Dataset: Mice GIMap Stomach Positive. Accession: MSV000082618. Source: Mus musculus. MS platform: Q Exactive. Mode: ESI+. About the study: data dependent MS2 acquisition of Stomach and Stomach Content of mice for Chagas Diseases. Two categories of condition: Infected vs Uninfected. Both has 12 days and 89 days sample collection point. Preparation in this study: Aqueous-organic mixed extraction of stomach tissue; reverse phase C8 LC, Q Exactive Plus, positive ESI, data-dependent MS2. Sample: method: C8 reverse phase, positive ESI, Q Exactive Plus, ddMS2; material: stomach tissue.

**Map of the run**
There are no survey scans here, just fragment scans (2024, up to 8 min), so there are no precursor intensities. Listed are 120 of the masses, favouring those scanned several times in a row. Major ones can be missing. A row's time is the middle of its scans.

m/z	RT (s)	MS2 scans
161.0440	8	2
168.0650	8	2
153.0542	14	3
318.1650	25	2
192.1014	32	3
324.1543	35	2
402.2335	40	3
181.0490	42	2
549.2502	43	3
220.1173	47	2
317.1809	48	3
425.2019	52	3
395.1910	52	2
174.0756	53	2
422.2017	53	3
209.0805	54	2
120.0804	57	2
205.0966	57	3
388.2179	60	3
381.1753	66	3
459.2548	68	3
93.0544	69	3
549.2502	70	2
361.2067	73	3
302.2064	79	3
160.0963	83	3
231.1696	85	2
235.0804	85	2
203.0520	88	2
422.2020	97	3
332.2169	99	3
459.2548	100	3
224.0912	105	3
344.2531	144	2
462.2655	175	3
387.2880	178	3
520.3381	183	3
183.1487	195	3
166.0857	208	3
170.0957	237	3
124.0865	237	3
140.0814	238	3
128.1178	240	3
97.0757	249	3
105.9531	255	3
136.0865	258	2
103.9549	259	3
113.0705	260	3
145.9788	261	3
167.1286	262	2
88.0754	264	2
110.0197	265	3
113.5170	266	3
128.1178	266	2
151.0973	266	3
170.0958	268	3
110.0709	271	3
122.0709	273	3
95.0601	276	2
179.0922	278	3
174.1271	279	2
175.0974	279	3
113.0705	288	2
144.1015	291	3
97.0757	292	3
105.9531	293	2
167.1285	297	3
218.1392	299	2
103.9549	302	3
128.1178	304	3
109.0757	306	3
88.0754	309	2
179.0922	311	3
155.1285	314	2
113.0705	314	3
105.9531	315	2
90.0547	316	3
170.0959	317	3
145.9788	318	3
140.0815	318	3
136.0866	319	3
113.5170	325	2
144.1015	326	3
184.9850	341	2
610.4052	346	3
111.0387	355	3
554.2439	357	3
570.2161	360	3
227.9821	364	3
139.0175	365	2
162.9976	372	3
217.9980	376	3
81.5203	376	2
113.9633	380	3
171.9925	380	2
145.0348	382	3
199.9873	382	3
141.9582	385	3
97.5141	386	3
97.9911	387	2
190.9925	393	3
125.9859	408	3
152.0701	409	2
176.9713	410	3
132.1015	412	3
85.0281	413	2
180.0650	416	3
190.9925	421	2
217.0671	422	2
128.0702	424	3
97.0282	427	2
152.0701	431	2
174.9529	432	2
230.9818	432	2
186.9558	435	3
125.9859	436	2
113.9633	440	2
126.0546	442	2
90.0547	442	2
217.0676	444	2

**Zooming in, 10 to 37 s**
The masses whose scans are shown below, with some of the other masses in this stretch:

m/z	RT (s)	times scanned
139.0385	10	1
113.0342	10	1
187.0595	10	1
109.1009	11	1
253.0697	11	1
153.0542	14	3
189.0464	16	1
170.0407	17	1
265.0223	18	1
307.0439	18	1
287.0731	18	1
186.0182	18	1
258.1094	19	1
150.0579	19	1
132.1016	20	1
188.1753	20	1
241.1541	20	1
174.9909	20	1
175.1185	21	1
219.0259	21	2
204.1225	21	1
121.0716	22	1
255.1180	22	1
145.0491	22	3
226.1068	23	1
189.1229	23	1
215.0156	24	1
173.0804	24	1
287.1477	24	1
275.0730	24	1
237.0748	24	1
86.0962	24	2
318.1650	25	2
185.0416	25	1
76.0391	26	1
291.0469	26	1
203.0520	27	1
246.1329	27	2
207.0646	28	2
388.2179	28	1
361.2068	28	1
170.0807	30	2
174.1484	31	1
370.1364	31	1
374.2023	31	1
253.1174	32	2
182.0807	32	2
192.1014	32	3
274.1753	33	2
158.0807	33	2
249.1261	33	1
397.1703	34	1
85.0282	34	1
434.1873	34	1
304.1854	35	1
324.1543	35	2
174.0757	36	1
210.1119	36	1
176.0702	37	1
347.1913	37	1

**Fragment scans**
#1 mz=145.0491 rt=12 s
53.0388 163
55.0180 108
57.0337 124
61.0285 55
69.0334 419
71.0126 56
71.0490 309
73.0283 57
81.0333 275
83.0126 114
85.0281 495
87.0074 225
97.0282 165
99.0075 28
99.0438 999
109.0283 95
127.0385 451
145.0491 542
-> The ion is C6H9O4+. (p = 1.00).
Fragment ions:
- 53.0388 C4H5+ (loss of C2H4O4)
- 55.0180 C3H3O+ (loss of C3H6O3)
- 57.0337 C3H5O+ (loss of C3H4O3)
- 61.0285 C2H5O2+ (loss of C4H4O2)
- 69.0334 C4H5O+ (loss of C2H4O3)
- 71.0126 C3H3O2+ (loss of C3H6O2)
- 71.0490 C4H7O+ (loss of C2H2O3)
- 73.0283 C3H5O2+ (loss of C3H4O2)
- 81.0333 C5H5O+ (loss of CH2O2 + H2O)
- 83.0126 C4H3O2+ (loss of C2H6O2)
- 85.0281 C4H5O2+ (loss of C2H4O2)
- 87.0074 C3H3O3+ (loss of C3H6O)
- 97.0282 C5H5O2+ (loss of CH4O2)
- 99.0438 C5H7O2+ (loss of CH2O2)
- 109.0283 C6H5O2+ (loss of 2 H2O)
- 127.0385 C6H7O3+ (loss of H2O)
- 145.0491 C6H9O4+ precursor

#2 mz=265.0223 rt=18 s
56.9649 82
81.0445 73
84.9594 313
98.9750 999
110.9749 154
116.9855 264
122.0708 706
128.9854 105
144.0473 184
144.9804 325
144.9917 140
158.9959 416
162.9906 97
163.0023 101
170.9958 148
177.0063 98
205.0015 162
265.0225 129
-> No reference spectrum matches. Formula: undetermined. Mass differences fit C2H4O2 to 205.0015, C6H12O6 to 84.9594. Fragments with one fitting formula: 81.0445 C4H5N2+.

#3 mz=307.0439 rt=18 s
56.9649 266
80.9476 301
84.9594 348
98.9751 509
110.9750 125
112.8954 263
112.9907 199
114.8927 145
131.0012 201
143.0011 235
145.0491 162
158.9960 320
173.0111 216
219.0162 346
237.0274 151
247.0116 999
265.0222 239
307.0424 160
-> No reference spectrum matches. Formula: undetermined. Fragments with one fitting formula: 145.0491 C6H9O4+.

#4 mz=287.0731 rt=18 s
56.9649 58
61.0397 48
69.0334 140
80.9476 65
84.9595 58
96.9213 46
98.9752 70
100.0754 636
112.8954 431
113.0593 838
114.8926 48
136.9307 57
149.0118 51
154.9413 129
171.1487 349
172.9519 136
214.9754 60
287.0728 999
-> Best ion formula, uncertain: C10H16NaO8+. Another ion of the same compound would help confirm this.

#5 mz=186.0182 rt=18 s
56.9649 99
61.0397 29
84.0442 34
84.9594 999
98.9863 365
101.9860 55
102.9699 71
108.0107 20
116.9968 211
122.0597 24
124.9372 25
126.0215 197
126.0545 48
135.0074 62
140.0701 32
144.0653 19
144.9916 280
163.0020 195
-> Likely calcium adduct ion: CaC4H8N3O3+. (p = 0.68)

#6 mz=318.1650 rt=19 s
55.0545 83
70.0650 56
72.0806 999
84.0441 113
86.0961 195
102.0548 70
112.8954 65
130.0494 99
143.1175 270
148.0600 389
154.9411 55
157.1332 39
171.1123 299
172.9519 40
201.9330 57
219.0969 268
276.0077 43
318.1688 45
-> Ion C13H24N3O6+, likely [M+H]+ of C13H23N3O6; structure open. (p = 0.95).
Possible structures for C13H23N3O6 [M+H]+ (probability):
- Val-Ala-Glu, CC(NC(=O)C(N)C(C)C)C(=O)NC(CCC(=O)O)C(=O)O, p=0.21
- not listed, p=0.79
Fragment ions:
- 55.0545 C4H7+
- 70.0650 C4H8N+
- 72.0806 C4H10N+
- 84.0441 C4H6NO+
- 86.0961 C5H12N+
- 102.0548 C4H8NO2+
- 130.0494 C5H8NO3+ (loss of C8H16N2O3)
- 143.1175 C7H15N2O+ (loss of C6H9NO5)
- 148.0600 C5H10NO4+ (loss of C8H14N2O2)
- 171.1123 C8H15N2O2+ (loss of C5H9NO4)
- 219.0969 C8H15N2O5+ (loss of C5H9NO)
- 318.1688 C13H24N3O6+ precursor

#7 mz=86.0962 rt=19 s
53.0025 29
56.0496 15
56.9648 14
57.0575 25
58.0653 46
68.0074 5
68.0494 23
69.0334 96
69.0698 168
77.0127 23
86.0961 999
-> Ion C5H12N+, likely [M+H]+ of C5H11N; structure open. (p = 0.79).
Possible structures for C5H11N [M+H]+ (probability):
- pentan-2-imine, CCCC(C)=N, p=0.05
- Piperidine, C1CCNCC1, p=0.05
- 2-methylbutan-1-imine, CCC(C)C=N, p=0.03
- not listed, p=0.87
Fragment ions:
- 56.0496 C3H6N+ (loss of C2H6)
- 58.0653 C3H8N+ (loss of C2H4)
- 69.0698 C5H9+ (loss of NH3)
- 86.0961 C5H12N+ precursor

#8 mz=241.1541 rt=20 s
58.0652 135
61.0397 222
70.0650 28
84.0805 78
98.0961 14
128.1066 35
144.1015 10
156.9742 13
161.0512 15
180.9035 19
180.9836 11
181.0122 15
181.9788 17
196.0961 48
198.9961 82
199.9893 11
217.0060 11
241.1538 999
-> [M]+ of C12H21N2O3, probably N,N-dimethyl-prolyl-proline, C[N+]1(C)CCCC1C(=O)N1CCCC1C(=O)O. (p = 0.72).
Possible structures for C12H21N2O3 [M]+ (probability):
- N,N-dimethyl-prolyl-proline, C[N+]1(C)CCCC1C(=O)N1CCCC1C(=O)O, p=0.72
- not listed, p=0.28
Fragment ions:
- 58.0652 C3H8N+ dimethyliminium
- 70.0650 C4H8N+ pyrrolinium (proline/pyrrolidine immonium)
- 84.0805 C5H10N+ (loss of C7H11NO3)
- 98.0961 C6H12N+ (loss of C6H9NO3)
- 128.1066 C7H14NO+ (loss of C5H7NO2)
- 144.1015 C7H14NO2+ (loss of C5H7NO)
- 196.0961 C10H14NO3+ (loss of C2H7N)
- 241.1538 C12H21N2O3+ precursor

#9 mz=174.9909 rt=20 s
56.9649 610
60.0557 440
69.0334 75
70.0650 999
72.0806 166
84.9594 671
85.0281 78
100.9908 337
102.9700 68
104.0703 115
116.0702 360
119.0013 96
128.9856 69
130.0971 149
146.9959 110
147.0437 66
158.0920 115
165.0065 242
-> Likely calcium adduct ion: CaC4H7O5+. (p = 0.59)

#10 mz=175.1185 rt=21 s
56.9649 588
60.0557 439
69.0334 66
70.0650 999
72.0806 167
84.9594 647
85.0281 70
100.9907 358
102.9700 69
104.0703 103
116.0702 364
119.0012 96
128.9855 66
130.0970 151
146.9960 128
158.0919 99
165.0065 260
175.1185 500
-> [M+H]+ of C6H14N4O2, probably Arginine, NC(N)=NCCCC(N)C(=O)O. (p = 0.71).
Possible structures for C6H14N4O2 [M+H]+ (probability):
- Arginine, NC(N)=NCCCC(N)C(=O)O, p=0.71
- not listed, p=0.29
Fragment ions:
- 69.0334 C4H5O+ (loss of C2H10N4O)
- 70.0650 C4H8N+ (loss of C2H7N3O2)
- 72.0806 C4H10N+ (loss of C2H5N3O2)
- 85.0281 C4H5O2+ (loss of C2H10N4)
- 104.0703 C4H10NO2+ (loss of C2H5N3)
- 116.0702 C5H10NO2+ (loss of CH5N3)
- 130.0970 C5H12N3O+ (loss of CH3NO)
- 158.0919 C6H12N3O2+ (loss of NH3)
- 175.1185 C6H15N4O2+ precursor

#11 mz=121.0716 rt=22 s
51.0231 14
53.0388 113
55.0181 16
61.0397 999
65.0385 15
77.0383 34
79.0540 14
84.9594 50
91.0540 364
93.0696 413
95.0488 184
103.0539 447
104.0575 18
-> The ion at 61.0397 would be the monomer if this is a proton-bound dimer. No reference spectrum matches. Formula: undetermined.

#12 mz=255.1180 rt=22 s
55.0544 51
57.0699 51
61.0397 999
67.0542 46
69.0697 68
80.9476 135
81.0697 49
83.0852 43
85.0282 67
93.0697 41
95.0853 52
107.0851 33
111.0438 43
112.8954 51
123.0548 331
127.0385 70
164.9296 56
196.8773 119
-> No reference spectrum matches. Formula candidates: C8H19N2O7+ 0.38. Fragments with one fitting formula: 69.0697 C5H9+, 57.0699 C4H9+, 55.0544 C4H7+.

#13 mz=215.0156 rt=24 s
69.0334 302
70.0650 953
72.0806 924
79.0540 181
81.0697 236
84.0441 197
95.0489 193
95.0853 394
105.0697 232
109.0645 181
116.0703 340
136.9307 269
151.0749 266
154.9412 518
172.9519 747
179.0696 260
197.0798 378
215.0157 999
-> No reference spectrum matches. Formula: undetermined.

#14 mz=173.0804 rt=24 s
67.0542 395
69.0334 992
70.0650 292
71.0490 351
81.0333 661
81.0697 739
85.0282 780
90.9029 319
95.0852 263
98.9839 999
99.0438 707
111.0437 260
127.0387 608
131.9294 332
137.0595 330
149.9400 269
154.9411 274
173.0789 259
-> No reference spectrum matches. Formula: undetermined. Mass differences fit 2 H2O to 137.0595, C2H6O to 127.0387. Fragments with one fitting formula: 127.0387 C6H7O3+, 111.0437 C6H7O2+, 99.0438 C5H7O2+, 95.0852 C7H11+, 85.0282 C4H5O2+, 81.0697 C6H9+, 81.0333 C5H5O+, 71.0490 C4H7O+, 70.0650 C4H8N+, 69.0334 C4H5O+, 67.0542 C5H7+. Often a marker: 70.0650 (proline immonium); isomers are possible.

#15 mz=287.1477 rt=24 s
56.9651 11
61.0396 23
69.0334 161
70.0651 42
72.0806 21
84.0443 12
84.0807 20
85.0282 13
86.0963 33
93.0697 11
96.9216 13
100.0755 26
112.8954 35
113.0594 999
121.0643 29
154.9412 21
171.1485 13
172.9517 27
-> [M+H]+ of C14H22O6; best candidate, uncertain: C=C(C)C(=O)OCCOCCOCCOC(=O)C(=C)C. (p = 0.70).
Possible structures for C14H22O6 [M+H]+ (probability):
- C=C(C)C(=O)OCCOCCOCCOC(=O)C(=C)C, p=0.70
- not listed, p=0.30
Fragment ions:
- 69.0334 C4H5O+
- 113.0594 C6H9O2+ (loss of C8H14O4)

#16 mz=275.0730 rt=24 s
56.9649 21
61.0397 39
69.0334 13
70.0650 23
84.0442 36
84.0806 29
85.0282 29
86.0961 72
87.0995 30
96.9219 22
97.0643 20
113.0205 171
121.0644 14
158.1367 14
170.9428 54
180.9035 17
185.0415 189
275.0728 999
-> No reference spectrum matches. Formula: undetermined. Mass differences fit C6H10O5 to 113.0205. Fragments with one fitting formula: 121.0644 C8H9O+, 97.0643 C6H9O+, 85.0282 C4H5O2+, 84.0806 C5H10N+, 84.0442 C4H6NO+, 70.0650 C4H8N+, 69.0334 C4H5O+. Often a marker: 84.0806 (lysine or pipecolate immonium), 84.0442 (glutamate or glutamine fragment); isomers are possible.

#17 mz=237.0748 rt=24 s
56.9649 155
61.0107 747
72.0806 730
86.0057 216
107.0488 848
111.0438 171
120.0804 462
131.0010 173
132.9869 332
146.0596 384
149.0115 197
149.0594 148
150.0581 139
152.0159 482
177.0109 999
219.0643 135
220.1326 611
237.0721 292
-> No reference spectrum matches. Formula: undetermined. Mass differences fit H2O to 219.0643. Fragments with one fitting formula: 111.0438 C6H7O2+, 107.0488 C7H7O+, 72.0806 C4H10N+.

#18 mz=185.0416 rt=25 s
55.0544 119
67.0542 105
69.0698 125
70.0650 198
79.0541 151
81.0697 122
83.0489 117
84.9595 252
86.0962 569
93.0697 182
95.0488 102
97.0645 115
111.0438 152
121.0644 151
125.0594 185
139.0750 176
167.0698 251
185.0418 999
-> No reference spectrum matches. Formula: undetermined. Fragments with one fitting formula: 83.0489 C5H7O+, 55.0544 C4H7+.

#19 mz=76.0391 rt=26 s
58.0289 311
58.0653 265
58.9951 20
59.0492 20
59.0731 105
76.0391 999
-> [M+H]+ of C2H5NO2; best candidate, uncertain: Glycine, NCC(=O)O.

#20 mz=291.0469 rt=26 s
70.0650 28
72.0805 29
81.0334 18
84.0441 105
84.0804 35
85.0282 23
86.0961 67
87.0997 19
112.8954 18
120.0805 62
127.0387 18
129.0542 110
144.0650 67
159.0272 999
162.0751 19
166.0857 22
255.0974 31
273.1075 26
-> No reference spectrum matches. Formula: undetermined. Fragments with one fitting formula: 144.0650 C6H10NO3+, 129.0542 C6H9O3+, 86.0961 C5H12N+, 84.0441 C4H6NO+.

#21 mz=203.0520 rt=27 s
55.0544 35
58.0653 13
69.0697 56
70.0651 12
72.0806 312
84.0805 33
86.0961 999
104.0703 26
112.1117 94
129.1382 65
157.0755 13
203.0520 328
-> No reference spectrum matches. Formula: undetermined.

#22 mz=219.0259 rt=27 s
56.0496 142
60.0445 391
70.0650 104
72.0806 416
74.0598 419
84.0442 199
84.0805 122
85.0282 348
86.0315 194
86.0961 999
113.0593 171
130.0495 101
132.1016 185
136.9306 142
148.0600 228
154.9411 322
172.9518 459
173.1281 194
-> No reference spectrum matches. Formula: undetermined. Fragments with one fitting formula: 130.0495 C5H8NO3+, 85.0282 C4H5O2+, 84.0442 C4H6NO+, 74.0598 C3H8NO+, 70.0650 C4H8N+, 60.0445 C2H6NO+. Often a marker: 84.0442 (glutamate or glutamine fragment); isomers are possible.

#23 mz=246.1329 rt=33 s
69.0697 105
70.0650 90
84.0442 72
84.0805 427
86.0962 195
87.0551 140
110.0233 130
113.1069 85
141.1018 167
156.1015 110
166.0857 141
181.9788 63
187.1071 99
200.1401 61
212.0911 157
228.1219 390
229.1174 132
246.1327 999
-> The ion is C11H20NO5+. A better scan would help confirm this. (p = 0.97).
Fragment ions:
- 69.0697 C5H9+ (loss of C6H11NO5)
- 70.0650 C4H8N+ (loss of C7H12O5)
- 84.0442 C4H6NO+ (loss of C7H14O4)
- 84.0805 C5H10N+ (loss of C6H10O5)
- 86.0962 C5H12N+ (loss of C6H8O5)
- 110.0233 C5H4NO2+
- 156.1015 C8H14NO2+ (loss of C3H6O3)
- 166.0857 C9H12NO2+
- 212.0911 C10H14NO4+
- 228.1219 C11H18NO4+ (loss of H2O)
- 246.1327 C11H20NO5+ precursor

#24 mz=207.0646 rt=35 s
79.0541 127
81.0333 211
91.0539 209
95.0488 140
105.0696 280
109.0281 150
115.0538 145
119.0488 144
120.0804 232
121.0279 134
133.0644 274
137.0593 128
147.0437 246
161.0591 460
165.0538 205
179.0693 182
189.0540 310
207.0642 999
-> Level 4: C11H11O4+.
Fragment ions:
- 79.0541 C6H7+ (loss of C5H4O4)
- 81.0333 C5H5O+ (loss of C6H6O3)
- 91.0539 C7H7+ (loss of C4H4O4)
- 95.0488 C6H7O+ (loss of C5H4O3)
- 105.0696 C8H9+ (loss of C3H2O4)
- 109.0281 C6H5O2+ (loss of C5H6O2)
- 115.0538 C9H7+ (loss of C2H4O4)
- 119.0488 C8H7O+ (loss of C3H4O3)
- 121.0279 C7H5O2+ (loss of C4H6O2)
- 133.0644 C9H9O+ (loss of C2H2O3)
- 137.0593 C8H9O2+ (loss of C3H2O2)
- 147.0437 C9H7O2+ (loss of C2H4O2)
- 161.0591 C10H9O2+ (loss of CH2O2)
- 165.0538 C9H9O3+ (loss of C2H2O)
- 179.0693 C10H11O3+ (loss of CO)
- 189.0540 C11H9O3+ (loss of H2O)
- 207.0642 C11H11O4+ precursor

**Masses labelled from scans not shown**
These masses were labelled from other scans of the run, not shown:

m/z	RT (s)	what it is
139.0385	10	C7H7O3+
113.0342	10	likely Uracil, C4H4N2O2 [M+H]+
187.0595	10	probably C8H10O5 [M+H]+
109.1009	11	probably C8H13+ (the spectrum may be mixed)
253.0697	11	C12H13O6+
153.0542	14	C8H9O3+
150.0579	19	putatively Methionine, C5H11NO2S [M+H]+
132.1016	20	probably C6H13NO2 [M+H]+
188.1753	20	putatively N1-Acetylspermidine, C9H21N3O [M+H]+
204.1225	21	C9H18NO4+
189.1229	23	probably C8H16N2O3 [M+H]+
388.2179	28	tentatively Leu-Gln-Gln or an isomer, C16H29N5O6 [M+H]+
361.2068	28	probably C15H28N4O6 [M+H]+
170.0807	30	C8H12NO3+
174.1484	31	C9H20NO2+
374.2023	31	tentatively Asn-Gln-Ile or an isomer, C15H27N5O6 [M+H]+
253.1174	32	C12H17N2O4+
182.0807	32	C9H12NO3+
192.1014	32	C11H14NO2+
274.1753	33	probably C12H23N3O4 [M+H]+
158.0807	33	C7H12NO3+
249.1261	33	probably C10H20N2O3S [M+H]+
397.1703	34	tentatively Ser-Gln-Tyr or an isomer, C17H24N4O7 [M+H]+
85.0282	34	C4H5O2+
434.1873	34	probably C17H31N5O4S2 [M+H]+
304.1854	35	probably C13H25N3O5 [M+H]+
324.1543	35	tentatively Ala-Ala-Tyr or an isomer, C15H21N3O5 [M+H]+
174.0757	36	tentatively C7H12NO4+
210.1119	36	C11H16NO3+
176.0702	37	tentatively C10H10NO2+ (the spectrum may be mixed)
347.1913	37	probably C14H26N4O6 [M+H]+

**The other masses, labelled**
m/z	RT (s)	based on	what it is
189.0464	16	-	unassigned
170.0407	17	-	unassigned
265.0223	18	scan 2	unassigned
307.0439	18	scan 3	unassigned
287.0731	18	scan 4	tentatively C10H16NaO8+
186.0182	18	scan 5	probably a calcium adduct ion
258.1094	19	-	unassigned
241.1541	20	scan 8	likely N,N-dimethyl-prolyl-proline, C12H21N2O3 [M]+
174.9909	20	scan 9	probably a calcium adduct ion
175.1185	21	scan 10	likely Arginine, C6H14N4O2 [M+H]+
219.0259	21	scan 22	unassigned
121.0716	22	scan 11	unassigned
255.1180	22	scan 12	unassigned
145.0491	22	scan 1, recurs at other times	C6H9O4+ (perhaps background, or a peak's tail)
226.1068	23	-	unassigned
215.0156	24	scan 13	unassigned
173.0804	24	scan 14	unassigned
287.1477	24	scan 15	tentatively C=C(C)C(=O)OCCOCCOCCOC(=O)C(=C)C, C14H22O6 [M+H]+, usually a lab contaminant
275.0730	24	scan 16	unassigned
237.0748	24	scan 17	unassigned
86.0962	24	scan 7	probably C5H11N [M+H]+
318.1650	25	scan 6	probably C13H23N3O6 [M+H]+
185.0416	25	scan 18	unassigned
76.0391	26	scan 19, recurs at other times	tentatively Glycine, C2H5NO2 [M+H]+ (perhaps background, or a peak's tail)
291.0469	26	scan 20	unassigned
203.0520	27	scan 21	unassigned
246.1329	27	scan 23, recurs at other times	probably C11H20NO5+ (perhaps background, or a peak's tail)
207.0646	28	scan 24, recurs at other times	C11H11O4+ (perhaps background, or a peak's tail)
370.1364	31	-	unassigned